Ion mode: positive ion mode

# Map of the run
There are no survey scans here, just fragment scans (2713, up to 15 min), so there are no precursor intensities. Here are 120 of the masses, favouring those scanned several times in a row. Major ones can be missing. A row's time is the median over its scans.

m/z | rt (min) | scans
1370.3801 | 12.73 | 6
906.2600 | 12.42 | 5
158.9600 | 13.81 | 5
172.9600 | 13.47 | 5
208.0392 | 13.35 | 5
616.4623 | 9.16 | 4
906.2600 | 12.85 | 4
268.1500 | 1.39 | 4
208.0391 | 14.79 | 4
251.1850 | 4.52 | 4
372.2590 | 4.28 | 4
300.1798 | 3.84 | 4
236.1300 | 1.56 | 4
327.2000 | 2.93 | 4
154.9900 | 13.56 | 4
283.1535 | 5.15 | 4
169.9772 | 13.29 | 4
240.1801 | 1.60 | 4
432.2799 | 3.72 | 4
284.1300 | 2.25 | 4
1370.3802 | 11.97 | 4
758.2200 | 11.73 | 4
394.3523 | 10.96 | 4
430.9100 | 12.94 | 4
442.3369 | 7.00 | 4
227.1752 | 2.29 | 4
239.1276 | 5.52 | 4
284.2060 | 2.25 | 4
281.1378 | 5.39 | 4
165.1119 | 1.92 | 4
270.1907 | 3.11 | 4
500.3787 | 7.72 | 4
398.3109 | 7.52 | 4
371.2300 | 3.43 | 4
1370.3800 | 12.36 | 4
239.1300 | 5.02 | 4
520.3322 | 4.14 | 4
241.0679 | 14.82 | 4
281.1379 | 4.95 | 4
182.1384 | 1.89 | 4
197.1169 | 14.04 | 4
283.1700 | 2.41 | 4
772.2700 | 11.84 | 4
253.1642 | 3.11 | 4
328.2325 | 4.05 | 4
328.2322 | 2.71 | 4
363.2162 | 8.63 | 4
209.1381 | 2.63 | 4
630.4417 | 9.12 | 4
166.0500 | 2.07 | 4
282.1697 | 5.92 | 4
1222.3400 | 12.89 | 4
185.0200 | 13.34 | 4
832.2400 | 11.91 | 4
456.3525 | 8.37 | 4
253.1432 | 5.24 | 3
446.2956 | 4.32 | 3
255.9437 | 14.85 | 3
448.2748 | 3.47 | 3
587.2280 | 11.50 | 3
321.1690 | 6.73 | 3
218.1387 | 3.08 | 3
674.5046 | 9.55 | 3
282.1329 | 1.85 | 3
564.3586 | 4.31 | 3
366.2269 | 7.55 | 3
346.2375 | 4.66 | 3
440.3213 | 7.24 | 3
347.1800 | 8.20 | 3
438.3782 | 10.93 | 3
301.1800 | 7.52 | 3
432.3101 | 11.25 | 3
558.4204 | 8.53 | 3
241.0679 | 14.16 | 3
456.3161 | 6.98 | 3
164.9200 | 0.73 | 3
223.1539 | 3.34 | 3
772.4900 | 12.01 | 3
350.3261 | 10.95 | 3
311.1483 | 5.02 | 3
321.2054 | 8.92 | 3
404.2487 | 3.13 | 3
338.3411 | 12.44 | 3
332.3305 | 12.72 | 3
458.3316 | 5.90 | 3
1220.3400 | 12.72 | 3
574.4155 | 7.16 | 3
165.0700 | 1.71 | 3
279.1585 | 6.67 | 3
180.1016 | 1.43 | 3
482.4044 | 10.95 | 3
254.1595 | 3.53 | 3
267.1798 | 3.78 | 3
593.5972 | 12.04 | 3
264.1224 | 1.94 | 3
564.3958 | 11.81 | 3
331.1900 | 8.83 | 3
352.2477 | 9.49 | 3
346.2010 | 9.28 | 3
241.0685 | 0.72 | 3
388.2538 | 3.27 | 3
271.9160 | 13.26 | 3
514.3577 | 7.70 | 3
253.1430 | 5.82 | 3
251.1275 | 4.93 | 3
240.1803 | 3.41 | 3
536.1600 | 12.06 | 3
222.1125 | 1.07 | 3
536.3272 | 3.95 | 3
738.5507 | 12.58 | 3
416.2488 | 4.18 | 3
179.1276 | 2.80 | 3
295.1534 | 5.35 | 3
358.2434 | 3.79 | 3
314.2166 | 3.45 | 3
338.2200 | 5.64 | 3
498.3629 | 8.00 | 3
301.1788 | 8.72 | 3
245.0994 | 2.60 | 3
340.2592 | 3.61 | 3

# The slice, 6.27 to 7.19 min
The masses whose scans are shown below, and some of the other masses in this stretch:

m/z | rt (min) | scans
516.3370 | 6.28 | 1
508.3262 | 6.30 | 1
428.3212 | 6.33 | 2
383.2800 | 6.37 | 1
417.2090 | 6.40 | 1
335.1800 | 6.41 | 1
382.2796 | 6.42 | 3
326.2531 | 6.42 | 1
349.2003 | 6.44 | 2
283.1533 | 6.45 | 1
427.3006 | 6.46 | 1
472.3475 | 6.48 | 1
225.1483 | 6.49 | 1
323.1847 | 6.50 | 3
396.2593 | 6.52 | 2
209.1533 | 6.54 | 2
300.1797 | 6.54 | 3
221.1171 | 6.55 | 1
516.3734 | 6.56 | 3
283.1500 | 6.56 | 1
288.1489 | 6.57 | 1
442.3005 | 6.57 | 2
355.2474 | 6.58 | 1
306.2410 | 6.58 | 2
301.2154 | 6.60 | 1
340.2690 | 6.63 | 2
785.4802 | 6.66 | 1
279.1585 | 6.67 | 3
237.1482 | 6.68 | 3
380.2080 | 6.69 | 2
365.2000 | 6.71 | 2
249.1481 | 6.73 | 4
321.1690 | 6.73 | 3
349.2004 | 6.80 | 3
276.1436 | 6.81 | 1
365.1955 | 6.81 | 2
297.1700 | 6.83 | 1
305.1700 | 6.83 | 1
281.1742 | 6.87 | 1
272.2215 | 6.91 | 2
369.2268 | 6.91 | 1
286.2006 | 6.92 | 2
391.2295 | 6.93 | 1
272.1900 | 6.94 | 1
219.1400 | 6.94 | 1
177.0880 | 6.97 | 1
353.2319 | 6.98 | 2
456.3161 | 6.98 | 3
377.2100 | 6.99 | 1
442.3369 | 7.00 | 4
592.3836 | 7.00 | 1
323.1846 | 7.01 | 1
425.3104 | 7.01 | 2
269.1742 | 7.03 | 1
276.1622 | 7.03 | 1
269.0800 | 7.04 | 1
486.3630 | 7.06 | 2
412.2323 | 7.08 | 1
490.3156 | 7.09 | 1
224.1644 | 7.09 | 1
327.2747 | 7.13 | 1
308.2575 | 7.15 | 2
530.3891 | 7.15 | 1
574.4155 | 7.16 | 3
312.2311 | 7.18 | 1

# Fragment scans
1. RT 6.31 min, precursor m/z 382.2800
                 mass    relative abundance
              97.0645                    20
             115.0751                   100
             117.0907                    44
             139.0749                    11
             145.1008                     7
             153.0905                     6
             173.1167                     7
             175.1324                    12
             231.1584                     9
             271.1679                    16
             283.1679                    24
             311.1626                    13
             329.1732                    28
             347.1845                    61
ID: Likely formula C18H36O7 ([M+NH4]+, ion C18H40NO7+). This scan alone may not settle the call. Estimated probability 0.91.
Fragment ions:
- 97.0645 C6H9O+
- 115.0751 C6H11O2+
- 117.0907 C6H13O2+
- 139.0749 C8H11O2+
- 153.0905 C9H13O2+
- 173.1167 C9H17O3+
- 175.1324 C9H19O3+

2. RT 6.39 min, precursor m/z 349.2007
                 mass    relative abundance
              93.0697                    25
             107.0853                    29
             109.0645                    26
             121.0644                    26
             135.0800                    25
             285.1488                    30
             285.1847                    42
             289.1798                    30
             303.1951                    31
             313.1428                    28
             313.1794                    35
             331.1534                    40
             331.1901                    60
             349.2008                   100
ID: Likely formula C20H28O5 ([M+H]+, ion C20H29O5+). Estimated probability 0.86.
Fragment ions:
- 93.0697 C7H9+
- 107.0853 C8H11+
- 109.0645 C7H9O+
- 121.0644 C8H9O+
- 135.0800 C9H11O+
- 285.1488 C18H21O3+
- 285.1847 C19H25O2+ loss of CH2O2 + H2O
- 289.1798 C18H25O3+ loss of C2H4O2
- 303.1951 C19H27O3+ loss of CH2O2
- 313.1794 C20H25O3+ loss of 2 H2O
- 331.1901 C20H27O4+ loss of H2O
- 349.2008 precursor

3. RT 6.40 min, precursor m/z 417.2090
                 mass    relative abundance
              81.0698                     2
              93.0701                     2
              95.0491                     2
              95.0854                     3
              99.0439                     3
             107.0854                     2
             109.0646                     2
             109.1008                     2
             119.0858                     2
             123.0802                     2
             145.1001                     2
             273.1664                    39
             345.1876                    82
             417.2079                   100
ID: Likely formula C18H34O9 ([M+Na]+, ion C18H34NaO9+). Estimated probability 0.91.
Fragment ions:
- 273.1664 C12H26NaO5+
- 345.1876 C15H30NaO7+ loss of C3H4O2
- 417.2079 precursor
Candidates for C18H34O9 [M+Na]+, with the chance of each:
- O=C(O)CCOCCCOCCCOCCCOCCCOCCC(=O)O (in silico) 0.15
- C=CCOCCOCCOCCOCCOCCOCCOCCC(=O)O 0.08
- other 0.77

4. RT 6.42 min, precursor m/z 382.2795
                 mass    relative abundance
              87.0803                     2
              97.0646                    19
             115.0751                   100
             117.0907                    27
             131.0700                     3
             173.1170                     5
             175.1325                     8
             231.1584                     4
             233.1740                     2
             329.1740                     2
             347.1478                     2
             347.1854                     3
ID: Likely formula C18H36O7 ([M+NH4]+, ion C18H40NO7+). Estimated probability 0.99.
Fragment ions:
- 97.0646 C6H9O+
- 115.0751 C6H11O2+
- 117.0907 C6H13O2+
- 173.1170 C9H17O3+
- 175.1325 C9H19O3+
Candidates for C18H36O7 [M+NH4]+, with the chance of each:
- CC(O)COC(C)COC(C)COC(C)COC(C)COCC1CO1 (in silico) 0.07
- CC(O)COC(C)COCC(C)OCC(C)OCC1COC(C)(C)O1 0.04
- CC(=O)COCC(C)OCC(C)OCC(C)OCC(C)OCC(C)O (in silico) 0.03
- other 0.86

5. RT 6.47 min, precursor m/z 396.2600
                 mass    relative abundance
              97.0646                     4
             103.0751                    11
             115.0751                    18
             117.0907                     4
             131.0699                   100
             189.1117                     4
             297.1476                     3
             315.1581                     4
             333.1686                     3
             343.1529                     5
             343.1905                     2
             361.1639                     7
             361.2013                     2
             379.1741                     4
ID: Tentative composition C18H38NO8+. Estimated probability 0.53.
Fragment ions:
- 97.0646 C6H9O+
- 103.0751 C5H11O2+
- 115.0751 C6H11O2+
- 117.0907 C6H13O2+
- 131.0699 C6H11O3+

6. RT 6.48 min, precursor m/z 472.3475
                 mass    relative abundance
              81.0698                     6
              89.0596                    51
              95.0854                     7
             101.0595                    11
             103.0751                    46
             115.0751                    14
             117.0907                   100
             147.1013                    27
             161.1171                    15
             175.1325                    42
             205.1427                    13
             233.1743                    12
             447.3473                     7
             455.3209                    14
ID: Likely formula C22H46O9 ([M+NH4]+, ion C22H50NO9+). Estimated probability 0.97.
Fragment ions:
- 81.0698 C6H9+
- 89.0596 C4H9O2+
- 95.0854 C7H11+
- 101.0595 C5H9O2+
- 103.0751 C5H11O2+
- 115.0751 C6H11O2+
- 117.0907 C6H13O2+
- 147.1013 C7H15O3+
- 161.1171 C8H17O3+
- 175.1325 C9H19O3+
- 205.1427 C10H21O4+
- 233.1743 C12H25O4+
- 455.3209 C22H47O9+ loss of NH3
Candidates for C22H46O9 [M+NH4]+, with the chance of each:
- OCCCOCCCOCCCOCCCOCCCOCCCOCCOCCO (in silico) 0.09
- CC(CO)OCC(C)OCC(C)OCC(C)OCC(C)OCC(C)OCCOCCO (in silico) 0.03
- other 0.88

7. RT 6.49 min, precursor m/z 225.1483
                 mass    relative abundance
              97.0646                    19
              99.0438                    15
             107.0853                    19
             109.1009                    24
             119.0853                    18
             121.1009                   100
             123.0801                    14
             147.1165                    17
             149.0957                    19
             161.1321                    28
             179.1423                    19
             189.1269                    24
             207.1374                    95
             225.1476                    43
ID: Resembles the [M+H]+ spectrum of 7-methylidene-10-oxo-4-propan-2-ylundec-5-enoic acid (C=C(C=CC(CCC(=O)O)C(C)C)CCC(C)=O, m/z 253.1798); the precursor differs by -C2H4. Formula C13H20O3, [M+H]+. Treat the relationship as a lead only.
Fragment ions:
- 97.0646 C6H9O+
- 99.0438 C5H7O2+
- 107.0853 C8H11+
- 109.1009 C8H13+
- 119.0853 C9H11+
- 123.0801 C8H11O+
- 147.1165 C11H15+ loss of C2H6O3
- 149.0957 C10H13O+ loss of C3H8O2
- 161.1321 C12H17+ loss of CH2O2 + H2O
- 189.1269 C13H17O+ loss of 2 H2O
- 207.1374 C13H19O2+ loss of H2O
- 225.1476 precursor

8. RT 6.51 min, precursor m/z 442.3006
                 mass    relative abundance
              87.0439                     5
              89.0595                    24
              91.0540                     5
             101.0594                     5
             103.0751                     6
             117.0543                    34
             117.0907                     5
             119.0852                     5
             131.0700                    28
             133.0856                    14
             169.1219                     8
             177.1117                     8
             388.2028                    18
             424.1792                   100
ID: The ion is C20H44NO9+. This scan alone may not settle the call. Much of the strong signal is not assigned to this ion.

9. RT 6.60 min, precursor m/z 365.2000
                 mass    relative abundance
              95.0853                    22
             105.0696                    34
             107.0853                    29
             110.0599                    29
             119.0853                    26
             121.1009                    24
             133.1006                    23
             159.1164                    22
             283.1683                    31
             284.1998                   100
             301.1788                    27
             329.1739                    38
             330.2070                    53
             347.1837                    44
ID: Reads as calcium adduct ion (CaC16H36NO3Cl+). This scan alone may not settle the call. Estimated probability 0.66.

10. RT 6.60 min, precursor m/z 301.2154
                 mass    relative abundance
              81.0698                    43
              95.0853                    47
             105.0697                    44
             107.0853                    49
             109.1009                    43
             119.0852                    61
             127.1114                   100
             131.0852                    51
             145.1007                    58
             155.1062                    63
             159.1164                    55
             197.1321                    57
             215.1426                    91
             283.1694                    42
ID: The ion is C20H29O2+. Estimated probability 0.99.
Fragment ions:
- 81.0698 C6H9+
- 95.0853 C7H11+
- 105.0697 C8H9+
- 107.0853 C8H11+
- 109.1009 C8H13+
- 119.0852 C9H11+
- 127.1114 C8H15O+
- 131.0852 C10H11+
- 155.1062 C9H15O2+
- 197.1321 C15H17+
- 215.1426 C15H19O+ loss of C5H10O

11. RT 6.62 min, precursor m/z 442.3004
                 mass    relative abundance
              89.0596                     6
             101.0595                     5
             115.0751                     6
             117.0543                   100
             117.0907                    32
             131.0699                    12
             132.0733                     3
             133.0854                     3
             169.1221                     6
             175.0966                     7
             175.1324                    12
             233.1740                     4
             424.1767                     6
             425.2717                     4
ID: Likely formula C20H40O9 ([M+NH4]+, ion C20H44NO9+). Estimated probability 0.97.
Fragment ions:
- 89.0596 C4H9O2+
- 101.0595 C5H9O2+
- 115.0751 C6H11O2+
- 117.0543 C5H9O3+
- 117.0907 C6H13O2+
- 131.0699 C6H11O3+
- 169.1221 C10H17O2+
- 175.0966 C8H15O4+
- 175.1324 C9H19O3+

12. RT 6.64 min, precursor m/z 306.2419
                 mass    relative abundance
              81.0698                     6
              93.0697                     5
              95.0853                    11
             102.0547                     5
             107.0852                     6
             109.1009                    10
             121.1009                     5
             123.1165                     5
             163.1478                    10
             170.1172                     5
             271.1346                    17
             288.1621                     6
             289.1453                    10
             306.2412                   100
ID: The ion is C19H32NO2+. Estimated probability 0.99.
Fragment ions:
- 81.0698 C6H9+
- 93.0697 C7H9+
- 95.0853 C7H11+
- 102.0547 C4H8NO2+
- 107.0852 C8H11+
- 109.1009 C8H13+
- 123.1165 C9H15+
- 163.1478 C12H19+
- 170.1172 C9H16NO2+
- 306.2412 precursor

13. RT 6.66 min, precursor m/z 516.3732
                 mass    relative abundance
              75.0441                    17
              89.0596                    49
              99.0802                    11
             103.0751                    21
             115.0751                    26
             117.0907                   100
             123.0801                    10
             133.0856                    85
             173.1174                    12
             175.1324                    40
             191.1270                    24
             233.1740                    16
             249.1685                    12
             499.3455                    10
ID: Likely formula C24H50O10 ([M+NH4]+, ion C24H54NO10+). Estimated probability 0.98.
Fragment ions:
- 75.0441 C3H7O2+
- 89.0596 C4H9O2+
- 99.0802 C6H11O+
- 103.0751 C5H11O2+
- 115.0751 C6H11O2+
- 117.0907 C6H13O2+
- 123.0801 C8H11O+
- 173.1174 C9H17O3+
- 175.1324 C9H19O3+
- 191.1270 C9H19O4+
- 233.1740 C12H25O4+
- 249.1685 C12H25O5+
- 499.3455 C24H51O10+ loss of NH3

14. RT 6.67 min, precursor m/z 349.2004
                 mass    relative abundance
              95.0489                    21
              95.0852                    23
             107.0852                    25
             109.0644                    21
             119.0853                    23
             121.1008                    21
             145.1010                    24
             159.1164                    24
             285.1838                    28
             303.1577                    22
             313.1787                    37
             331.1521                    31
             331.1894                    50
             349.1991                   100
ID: Likely formula C20H28O5 ([M+H]+, ion C20H29O5+). Estimated probability 0.87.
Fragment ions:
- 95.0489 C6H7O+
- 95.0852 C7H11+
- 107.0852 C8H11+
- 109.0644 C7H9O+
- 119.0853 C9H11+
- 285.1838 C19H25O2+ loss of CH2O2 + H2O
- 303.1577 C18H23O4+ loss of C2H6O
- 313.1787 C20H25O3+ loss of 2 H2O
- 331.1894 C20H27O4+ loss of H2O
- 349.1991 precursor

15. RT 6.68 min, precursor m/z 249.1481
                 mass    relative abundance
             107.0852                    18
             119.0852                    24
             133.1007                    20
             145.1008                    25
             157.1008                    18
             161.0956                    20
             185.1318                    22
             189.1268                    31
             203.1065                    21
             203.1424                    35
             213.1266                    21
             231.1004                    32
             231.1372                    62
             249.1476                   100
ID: Likely formula C15H20O3 ([M+H]+, ion C15H21O3+). Estimated probability 0.82.
Fragment ions:
- 107.0852 C8H11+
- 119.0852 C9H11+
- 157.1008 C12H13+ loss of C3H8O3
- 161.0956 C11H13O+ loss of C4H8O2
- 185.1318 C14H17+ loss of CH2O2 + H2O
- 189.1268 C13H17O+ loss of C2H4O2
- 203.1065 C13H15O2+ loss of C2H6O
- 203.1424 C14H19O+ loss of CH2O2
- 213.1266 C15H17O+ loss of 2 H2O
- 231.1372 C15H19O2+ loss of H2O
- 249.1476 precursor

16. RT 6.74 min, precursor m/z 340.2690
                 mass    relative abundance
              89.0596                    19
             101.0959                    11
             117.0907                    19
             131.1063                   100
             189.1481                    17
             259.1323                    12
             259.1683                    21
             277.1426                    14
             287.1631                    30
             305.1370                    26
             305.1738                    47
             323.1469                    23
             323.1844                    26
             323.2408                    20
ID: Likely formula C16H34O6 ([M+NH4]+, ion C16H38NO6+). Much of the strong signal is not assigned to this ion.

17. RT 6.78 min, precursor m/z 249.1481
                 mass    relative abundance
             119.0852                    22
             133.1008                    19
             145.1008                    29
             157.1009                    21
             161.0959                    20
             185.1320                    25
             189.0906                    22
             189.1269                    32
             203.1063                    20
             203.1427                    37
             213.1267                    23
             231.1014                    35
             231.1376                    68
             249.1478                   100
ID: Likely formula C15H20O3 ([M+H]+, ion C15H21O3+). Estimated probability 0.81.
Fragment ions:
- 119.0852 C9H11+
- 157.1009 C12H13+ loss of C3H8O3
- 161.0959 C11H13O+ loss of C4H8O2
- 185.1320 C14H17+ loss of CH2O2 + H2O
- 189.0906 C12H13O2+ loss of C3H8O
- 189.1269 C13H17O+ loss of C2H4O2
- 203.1063 C13H15O2+ loss of C2H6O
- 203.1427 C14H19O+ loss of CH2O2
- 213.1267 C15H17O+ loss of 2 H2O
- 231.1376 C15H19O2+ loss of H2O
- 249.1478 precursor

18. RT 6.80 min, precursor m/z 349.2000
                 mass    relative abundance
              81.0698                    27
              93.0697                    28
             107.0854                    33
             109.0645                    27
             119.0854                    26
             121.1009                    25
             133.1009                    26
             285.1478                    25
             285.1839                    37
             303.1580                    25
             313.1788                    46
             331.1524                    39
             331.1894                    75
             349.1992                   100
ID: Likely formula C20H28O5 ([M+H]+, ion C20H29O5+). Estimated probability 0.86.
Fragment ions:
- 81.0698 C6H9+
- 93.0697 C7H9+
- 107.0854 C8H11+
- 109.0645 C7H9O+
- 119.0854 C9H11+
- 285.1478 C18H21O3+
- 285.1839 C19H25O2+ loss of CH2O2 + H2O
- 303.1580 C18H23O4+ loss of C2H6O
- 313.1788 C20H25O3+ loss of 2 H2O
- 331.1894 C20H27O4+ loss of H2O
- 349.1992 precursor

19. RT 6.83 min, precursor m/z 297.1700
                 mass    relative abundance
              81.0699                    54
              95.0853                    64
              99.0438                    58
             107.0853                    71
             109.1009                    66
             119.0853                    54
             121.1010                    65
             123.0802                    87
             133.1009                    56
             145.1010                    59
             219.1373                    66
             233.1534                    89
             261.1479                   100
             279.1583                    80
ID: The ion is C16H25O5+. Estimated probability 0.98.
Fragment ions:
- 81.0699 C6H9+
- 95.0853 C7H11+
- 99.0438 C5H7O2+
- 107.0853 C8H11+
- 109.1009 C8H13+
- 119.0853 C9H11+
- 123.0802 C8H11O+
- 219.1373 C14H19O2+ loss of C2H6O3
- 233.1534 C15H21O2+ loss of CH2O2 + H2O
- 261.1479 C16H21O3+ loss of 2 H2O
- 279.1583 C16H23O4+ loss of H2O

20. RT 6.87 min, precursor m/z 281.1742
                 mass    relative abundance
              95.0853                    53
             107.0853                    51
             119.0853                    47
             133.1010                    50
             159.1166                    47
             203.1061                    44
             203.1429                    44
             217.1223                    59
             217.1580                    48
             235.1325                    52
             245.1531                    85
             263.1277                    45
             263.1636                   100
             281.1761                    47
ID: The ion is C16H25O4+. Estimated probability 1.00.
Fragment ions:
- 95.0853 C7H11+
- 107.0853 C8H11+
- 119.0853 C9H11+
- 203.1061 C13H15O2+
- 203.1429 C14H19O+ loss of C2H6O3
- 217.1223 C14H17O2+
- 217.1580 C15H21O+ loss of CH2O2 + H2O
- 235.1325 C14H19O3+ loss of C2H6O
- 245.1531 C16H21O2+ loss of 2 H2O
- 263.1636 C16H23O3+ loss of H2O
- 281.1761 precursor

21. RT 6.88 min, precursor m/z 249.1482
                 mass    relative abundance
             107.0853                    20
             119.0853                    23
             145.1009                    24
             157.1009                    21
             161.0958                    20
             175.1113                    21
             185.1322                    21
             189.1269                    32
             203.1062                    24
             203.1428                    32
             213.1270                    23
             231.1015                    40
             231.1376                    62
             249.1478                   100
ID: Likely formula C15H20O3 ([M+H]+, ion C15H21O3+). Estimated probability 0.81.
Fragment ions:
- 107.0853 C8H11+
- 119.0853 C9H11+
- 157.1009 C12H13+ loss of C3H8O3
- 161.0958 C11H13O+ loss of C4H8O2
- 175.1113 C12H15O+ loss of C3H6O2
- 185.1322 C14H17+ loss of CH2O2 + H2O
- 189.1269 C13H17O+ loss of C2H4O2
- 203.1062 C13H15O2+ loss of C2H6O
- 203.1428 C14H19O+ loss of CH2O2
- 213.1270 C15H17O+ loss of 2 H2O
- 231.1376 C15H19O2+ loss of H2O
- 249.1478 precursor

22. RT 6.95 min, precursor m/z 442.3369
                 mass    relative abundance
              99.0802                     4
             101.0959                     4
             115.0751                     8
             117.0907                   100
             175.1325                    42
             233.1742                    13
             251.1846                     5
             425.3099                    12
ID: [M+NH4]+ of C21H44O8, probably PPG (7), CC(O)COC(C)COC(C)COC(C)COC(C)COC(C)COC(C)CO. Estimated probability 0.76.
Fragment ions:
- 99.0802 C6H11O+
- 115.0751 C6H11O2+
- 117.0907 C6H13O2+
- 175.1325 C9H19O3+
- 233.1742 C12H25O4+
- 251.1846 C12H27O5+
- 425.3099 C21H45O8+ loss of NH3
Candidates for C21H44O8 [M+NH4]+, with the chance of each:
- PPG (7), CC(O)COC(C)COC(C)COC(C)COC(C)COC(C)COC(C)CO 0.76
- CC(O)COCC(C)OCC(C)OCC(C)OCC(C)OCC(C)OCC(C)O 0.04
- other 0.20

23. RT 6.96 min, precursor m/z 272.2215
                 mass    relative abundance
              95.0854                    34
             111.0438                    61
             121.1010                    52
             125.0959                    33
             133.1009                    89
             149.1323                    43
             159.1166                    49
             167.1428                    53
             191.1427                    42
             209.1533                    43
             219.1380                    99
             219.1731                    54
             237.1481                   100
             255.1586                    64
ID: Likely formula C15H26O3 ([M+NH4]+, ion C15H30NO3+). Estimated probability 0.93.
Fragment ions:
- 95.0854 C7H11+
- 111.0438 C6H7O2+
- 125.0959 C8H13O+
- 149.1323 C11H17+
- 167.1428 C11H19O+
- 191.1427 C13H19O+
- 209.1533 C13H21O2+
- 219.1731 C15H23O+ loss of 2 H2O + NH3

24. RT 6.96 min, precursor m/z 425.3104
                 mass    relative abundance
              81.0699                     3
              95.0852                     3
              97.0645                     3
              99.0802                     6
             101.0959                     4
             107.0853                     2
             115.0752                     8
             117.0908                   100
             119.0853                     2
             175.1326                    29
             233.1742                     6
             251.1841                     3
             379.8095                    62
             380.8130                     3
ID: Elutes with scan 22, and the two masses fit one molecule, C21H44O8, as [M+NH4]+ there and [M+H]+ here. Likely PPG (7), CC(O)COC(C)COC(C)COC(C)COC(C)COC(C)COC(C)CO or a close isomer (C21H44O8, [M+H]+). Estimated probability 0.78.
Fragment ions:
- 99.0802 C6H11O+
- 115.0752 C6H11O2+
- 117.0908 C6H13O2+
- 175.1326 C9H19O3+
- 233.1742 C12H25O4+
Candidates for C21H44O8 [M+H]+, with the chance of each:
- PPG (7), CC(O)COC(C)COC(C)COC(C)COC(C)COC(C)COC(C)CO 0.40
- OCCCOCCCOCCCOCCCOCCCOCCCOCCCO 0.04
- other 0.56

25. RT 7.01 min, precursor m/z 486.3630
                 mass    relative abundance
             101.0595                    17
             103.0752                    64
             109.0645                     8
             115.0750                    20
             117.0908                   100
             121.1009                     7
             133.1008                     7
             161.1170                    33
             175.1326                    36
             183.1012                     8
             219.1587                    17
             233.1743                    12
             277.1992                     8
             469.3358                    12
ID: Likely formula C23H48O9 ([M+NH4]+, ion C23H52NO9+). Estimated probability 0.99.
Fragment ions:
- 101.0595 C5H9O2+
- 103.0752 C5H11O2+
- 109.0645 C7H9O+
- 115.0750 C6H11O2+
- 117.0908 C6H13O2+
- 161.1170 C8H17O3+
- 175.1326 C9H19O3+
- 183.1012 C10H15O3+
- 219.1587 C11H23O4+
- 233.1743 C12H25O4+
- 469.3358 C23H49O9+ loss of NH3
Candidates for C23H48O9 [M+NH4]+, with the chance of each:
- CC(O)COC(C)COC(C)COC(C)COC(C)COC(C)COC(C)COCCO (in silico) 0.06
- CC(CO)OCC(C)OCC(C)OCC(C)OCC(C)OCC(C)OCC(C)OCCO (in silico) 0.05
- other 0.89

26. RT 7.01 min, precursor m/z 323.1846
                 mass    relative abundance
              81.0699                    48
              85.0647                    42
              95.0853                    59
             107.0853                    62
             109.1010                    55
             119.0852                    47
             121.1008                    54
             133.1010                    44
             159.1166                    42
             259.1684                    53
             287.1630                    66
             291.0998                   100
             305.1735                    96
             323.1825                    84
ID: Losses from the precursor: H2O to 305.1735, 2 H2O to 287.1630, CH2O2 + H2O to 259.1684. Fragments with one fitting formula: 119.0852 C9H11+, 109.1010 C8H13+, 107.0853 C8H11+, 95.0853 C7H11+, 85.0647 C5H9O+, 81.0699 C6H9+.

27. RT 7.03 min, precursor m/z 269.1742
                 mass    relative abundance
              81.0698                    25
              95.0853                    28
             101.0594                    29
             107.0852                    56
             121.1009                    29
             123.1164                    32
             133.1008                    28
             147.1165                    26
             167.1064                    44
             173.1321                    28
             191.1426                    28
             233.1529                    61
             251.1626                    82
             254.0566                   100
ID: The ion is C15H25O4+. Estimated probability 1.00.
Fragment ions:
- 81.0698 C6H9+
- 95.0853 C7H11+
- 101.0594 C5H9O2+
- 107.0852 C8H11+
- 123.1164 C9H15+
- 147.1165 C11H15+
- 167.1064 C10H15O2+
- 173.1321 C13H17+
- 191.1426 C13H19O+ loss of C2H6O3
- 233.1529 C15H21O2+ loss of 2 H2O

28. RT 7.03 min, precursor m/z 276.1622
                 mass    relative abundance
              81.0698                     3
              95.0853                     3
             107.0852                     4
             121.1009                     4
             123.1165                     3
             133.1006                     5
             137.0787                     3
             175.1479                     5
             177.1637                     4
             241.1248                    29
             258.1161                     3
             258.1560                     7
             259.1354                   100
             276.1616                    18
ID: Likely formula C13H22O3S ([M+NH4]+, ion C13H26NO3S+). Estimated probability 0.94.
Fragment ions:
- 175.1479 C13H19+
- 177.1637 C13H21+
- 241.1248 C13H21O2S+ loss of H2O + NH3
- 259.1354 C13H23O3S+ loss of NH3
- 276.1616 precursor

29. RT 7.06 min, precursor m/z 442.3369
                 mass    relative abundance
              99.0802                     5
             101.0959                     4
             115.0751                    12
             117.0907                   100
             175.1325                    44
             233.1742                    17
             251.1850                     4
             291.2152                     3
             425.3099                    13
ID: [M+NH4]+ of C21H44O8, probably PPG (7), CC(O)COC(C)COC(C)COC(C)COC(C)COC(C)COC(C)CO. Estimated probability 0.76. Class: Organooxygen compounds.
Fragment ions:
- 99.0802 C6H11O+
- 101.0959 C6H13O+
- 115.0751 C6H11O2+
- 117.0907 C6H13O2+
- 175.1325 C9H19O3+
- 233.1742 C12H25O4+
- 251.1850 C12H27O5+
- 425.3099 C21H45O8+ loss of NH3
Candidates for C21H44O8 [M+NH4]+, with the chance of each:
- PPG (7), CC(O)COC(C)COC(C)COC(C)COC(C)COC(C)COC(C)CO 0.76
- CC(O)COCC(C)OCC(C)OCC(C)OCC(C)OCC(C)OCC(C)O 0.04
- other 0.20

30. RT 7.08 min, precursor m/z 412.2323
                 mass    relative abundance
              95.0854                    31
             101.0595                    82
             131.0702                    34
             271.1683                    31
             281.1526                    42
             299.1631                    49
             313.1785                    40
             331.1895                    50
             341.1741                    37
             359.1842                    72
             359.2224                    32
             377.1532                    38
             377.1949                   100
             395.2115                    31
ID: Likely formula C21H30O7 ([M+NH4]+, ion C21H34NO7+). Estimated probability 0.94.
Fragment ions:
- 95.0854 C7H11+
- 101.0595 C5H9O2+
- 131.0702 C6H11O3+
- 271.1683 C18H23O2+
- 281.1526 C19H21O2+
- 299.1631 C19H23O3+
- 313.1785 C20H25O3+
- 331.1895 C20H27O4+
- 341.1741 C21H25O4+
- 359.1842 C21H27O5+ loss of 2 H2O + NH3
- 377.1949 C21H29O6+ loss of H2O + NH3

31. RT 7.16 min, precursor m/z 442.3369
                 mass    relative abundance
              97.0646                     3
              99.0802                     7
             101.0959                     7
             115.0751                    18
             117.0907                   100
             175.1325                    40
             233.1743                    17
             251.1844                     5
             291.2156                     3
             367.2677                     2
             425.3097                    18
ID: Likely PPG (7), CC(O)COC(C)COC(C)COC(C)COC(C)COC(C)COC(C)CO or a close isomer (C21H44O8, [M+NH4]+). Estimated probability 0.78.
Fragment ions:
- 99.0802 C6H11O+
- 101.0959 C6H13O+
- 115.0751 C6H11O2+
- 117.0907 C6H13O2+
- 175.1325 C9H19O3+
- 233.1743 C12H25O4+
- 251.1844 C12H27O5+
- 425.3097 C21H45O8+ loss of NH3
Candidates for C21H44O8 [M+NH4]+, with the chance of each:
- PPG (7), CC(O)COC(C)COC(C)COC(C)COC(C)COC(C)COC(C)CO 0.43
- OCCCOCCCOCCCOCCCOCCCOCCCOCCCO 0.10
- CC(O)COCC(C)OCC(C)OCC(C)OCC(C)OCC(C)OCC(C)O 0.07
- other 0.40

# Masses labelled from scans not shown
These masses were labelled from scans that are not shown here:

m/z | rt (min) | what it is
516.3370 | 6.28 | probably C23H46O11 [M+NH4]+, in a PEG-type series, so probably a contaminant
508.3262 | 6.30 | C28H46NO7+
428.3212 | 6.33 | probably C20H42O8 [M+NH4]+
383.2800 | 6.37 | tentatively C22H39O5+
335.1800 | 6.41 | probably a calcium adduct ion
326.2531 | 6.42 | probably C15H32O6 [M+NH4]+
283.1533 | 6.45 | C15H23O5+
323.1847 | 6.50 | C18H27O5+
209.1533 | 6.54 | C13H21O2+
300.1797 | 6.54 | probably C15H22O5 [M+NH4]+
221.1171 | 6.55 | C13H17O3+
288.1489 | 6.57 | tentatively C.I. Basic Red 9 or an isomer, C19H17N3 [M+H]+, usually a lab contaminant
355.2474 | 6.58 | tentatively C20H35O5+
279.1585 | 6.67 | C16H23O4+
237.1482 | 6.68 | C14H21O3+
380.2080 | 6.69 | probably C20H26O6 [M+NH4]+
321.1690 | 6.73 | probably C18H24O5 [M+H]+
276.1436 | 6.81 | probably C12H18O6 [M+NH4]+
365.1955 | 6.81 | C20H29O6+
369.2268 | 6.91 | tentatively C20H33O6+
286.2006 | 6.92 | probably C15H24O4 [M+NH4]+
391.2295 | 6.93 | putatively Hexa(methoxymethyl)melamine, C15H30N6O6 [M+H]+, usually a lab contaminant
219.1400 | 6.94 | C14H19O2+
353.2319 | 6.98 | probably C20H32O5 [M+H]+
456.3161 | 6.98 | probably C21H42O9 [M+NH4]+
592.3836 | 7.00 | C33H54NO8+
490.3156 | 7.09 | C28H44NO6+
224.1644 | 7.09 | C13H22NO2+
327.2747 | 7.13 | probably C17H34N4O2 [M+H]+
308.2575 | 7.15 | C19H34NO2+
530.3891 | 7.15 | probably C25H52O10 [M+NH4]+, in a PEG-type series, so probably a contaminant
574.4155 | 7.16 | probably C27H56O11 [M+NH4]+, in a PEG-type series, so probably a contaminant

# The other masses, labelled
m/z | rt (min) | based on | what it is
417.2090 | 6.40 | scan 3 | probably C18H34O9 [M+Na]+
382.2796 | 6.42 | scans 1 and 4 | probably C18H36O7 [M+NH4]+
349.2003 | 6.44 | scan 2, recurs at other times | probably C20H28O5 [M+H]+ (perhaps background, or a peak's tail)
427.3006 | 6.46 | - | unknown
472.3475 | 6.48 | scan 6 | probably C22H46O9 [M+NH4]+
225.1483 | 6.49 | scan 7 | probably C13H20O3 [M+H]+
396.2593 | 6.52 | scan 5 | tentatively C18H38NO8+
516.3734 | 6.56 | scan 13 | probably C24H50O10 [M+NH4]+
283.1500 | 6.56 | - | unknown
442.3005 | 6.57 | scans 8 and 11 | probably C20H40O9 [M+NH4]+
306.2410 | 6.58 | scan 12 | C19H32NO2+
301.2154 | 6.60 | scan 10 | C20H29O2+
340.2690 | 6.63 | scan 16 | probably C16H34O6 [M+NH4]+ (the spectrum may be mixed)
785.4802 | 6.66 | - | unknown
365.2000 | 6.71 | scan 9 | probably a calcium adduct ion
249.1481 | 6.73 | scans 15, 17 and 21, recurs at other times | probably C15H20O3 [M+H]+ (perhaps background, or a peak's tail)
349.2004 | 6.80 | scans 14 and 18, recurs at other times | probably C20H28O5 [M+H]+ (perhaps background, or a peak's tail)
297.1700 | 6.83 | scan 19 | C16H25O5+
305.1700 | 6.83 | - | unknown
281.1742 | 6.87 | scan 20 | C16H25O4+
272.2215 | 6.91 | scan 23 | probably C15H26O3 [M+NH4]+
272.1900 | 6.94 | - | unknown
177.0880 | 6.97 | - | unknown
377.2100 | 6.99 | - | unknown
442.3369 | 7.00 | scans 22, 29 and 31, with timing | probably [M+NH4]+ of the molecule that gives 425.3104 (likely PPG (7) or an isomer), usually a lab contaminant
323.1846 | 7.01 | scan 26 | unknown
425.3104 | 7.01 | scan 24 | likely PPG (7) or an isomer, C21H44O8 [M+H]+, usually a lab contaminant
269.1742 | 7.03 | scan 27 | C15H25O4+
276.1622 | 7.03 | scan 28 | probably C13H22O3S [M+NH4]+
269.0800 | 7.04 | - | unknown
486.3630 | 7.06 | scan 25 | probably C23H48O9 [M+NH4]+, in a PEG-type series, so probably a contaminant
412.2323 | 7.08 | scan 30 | probably C21H30O7 [M+NH4]+
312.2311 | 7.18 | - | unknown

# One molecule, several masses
- At 7.01 min, 2 masses probably come from one molecule, likely PPG (7) or an isomer (C21H44O8), usually a lab contaminant: 425.3104 [M+H]+ and 442.3369 [M+NH4]+.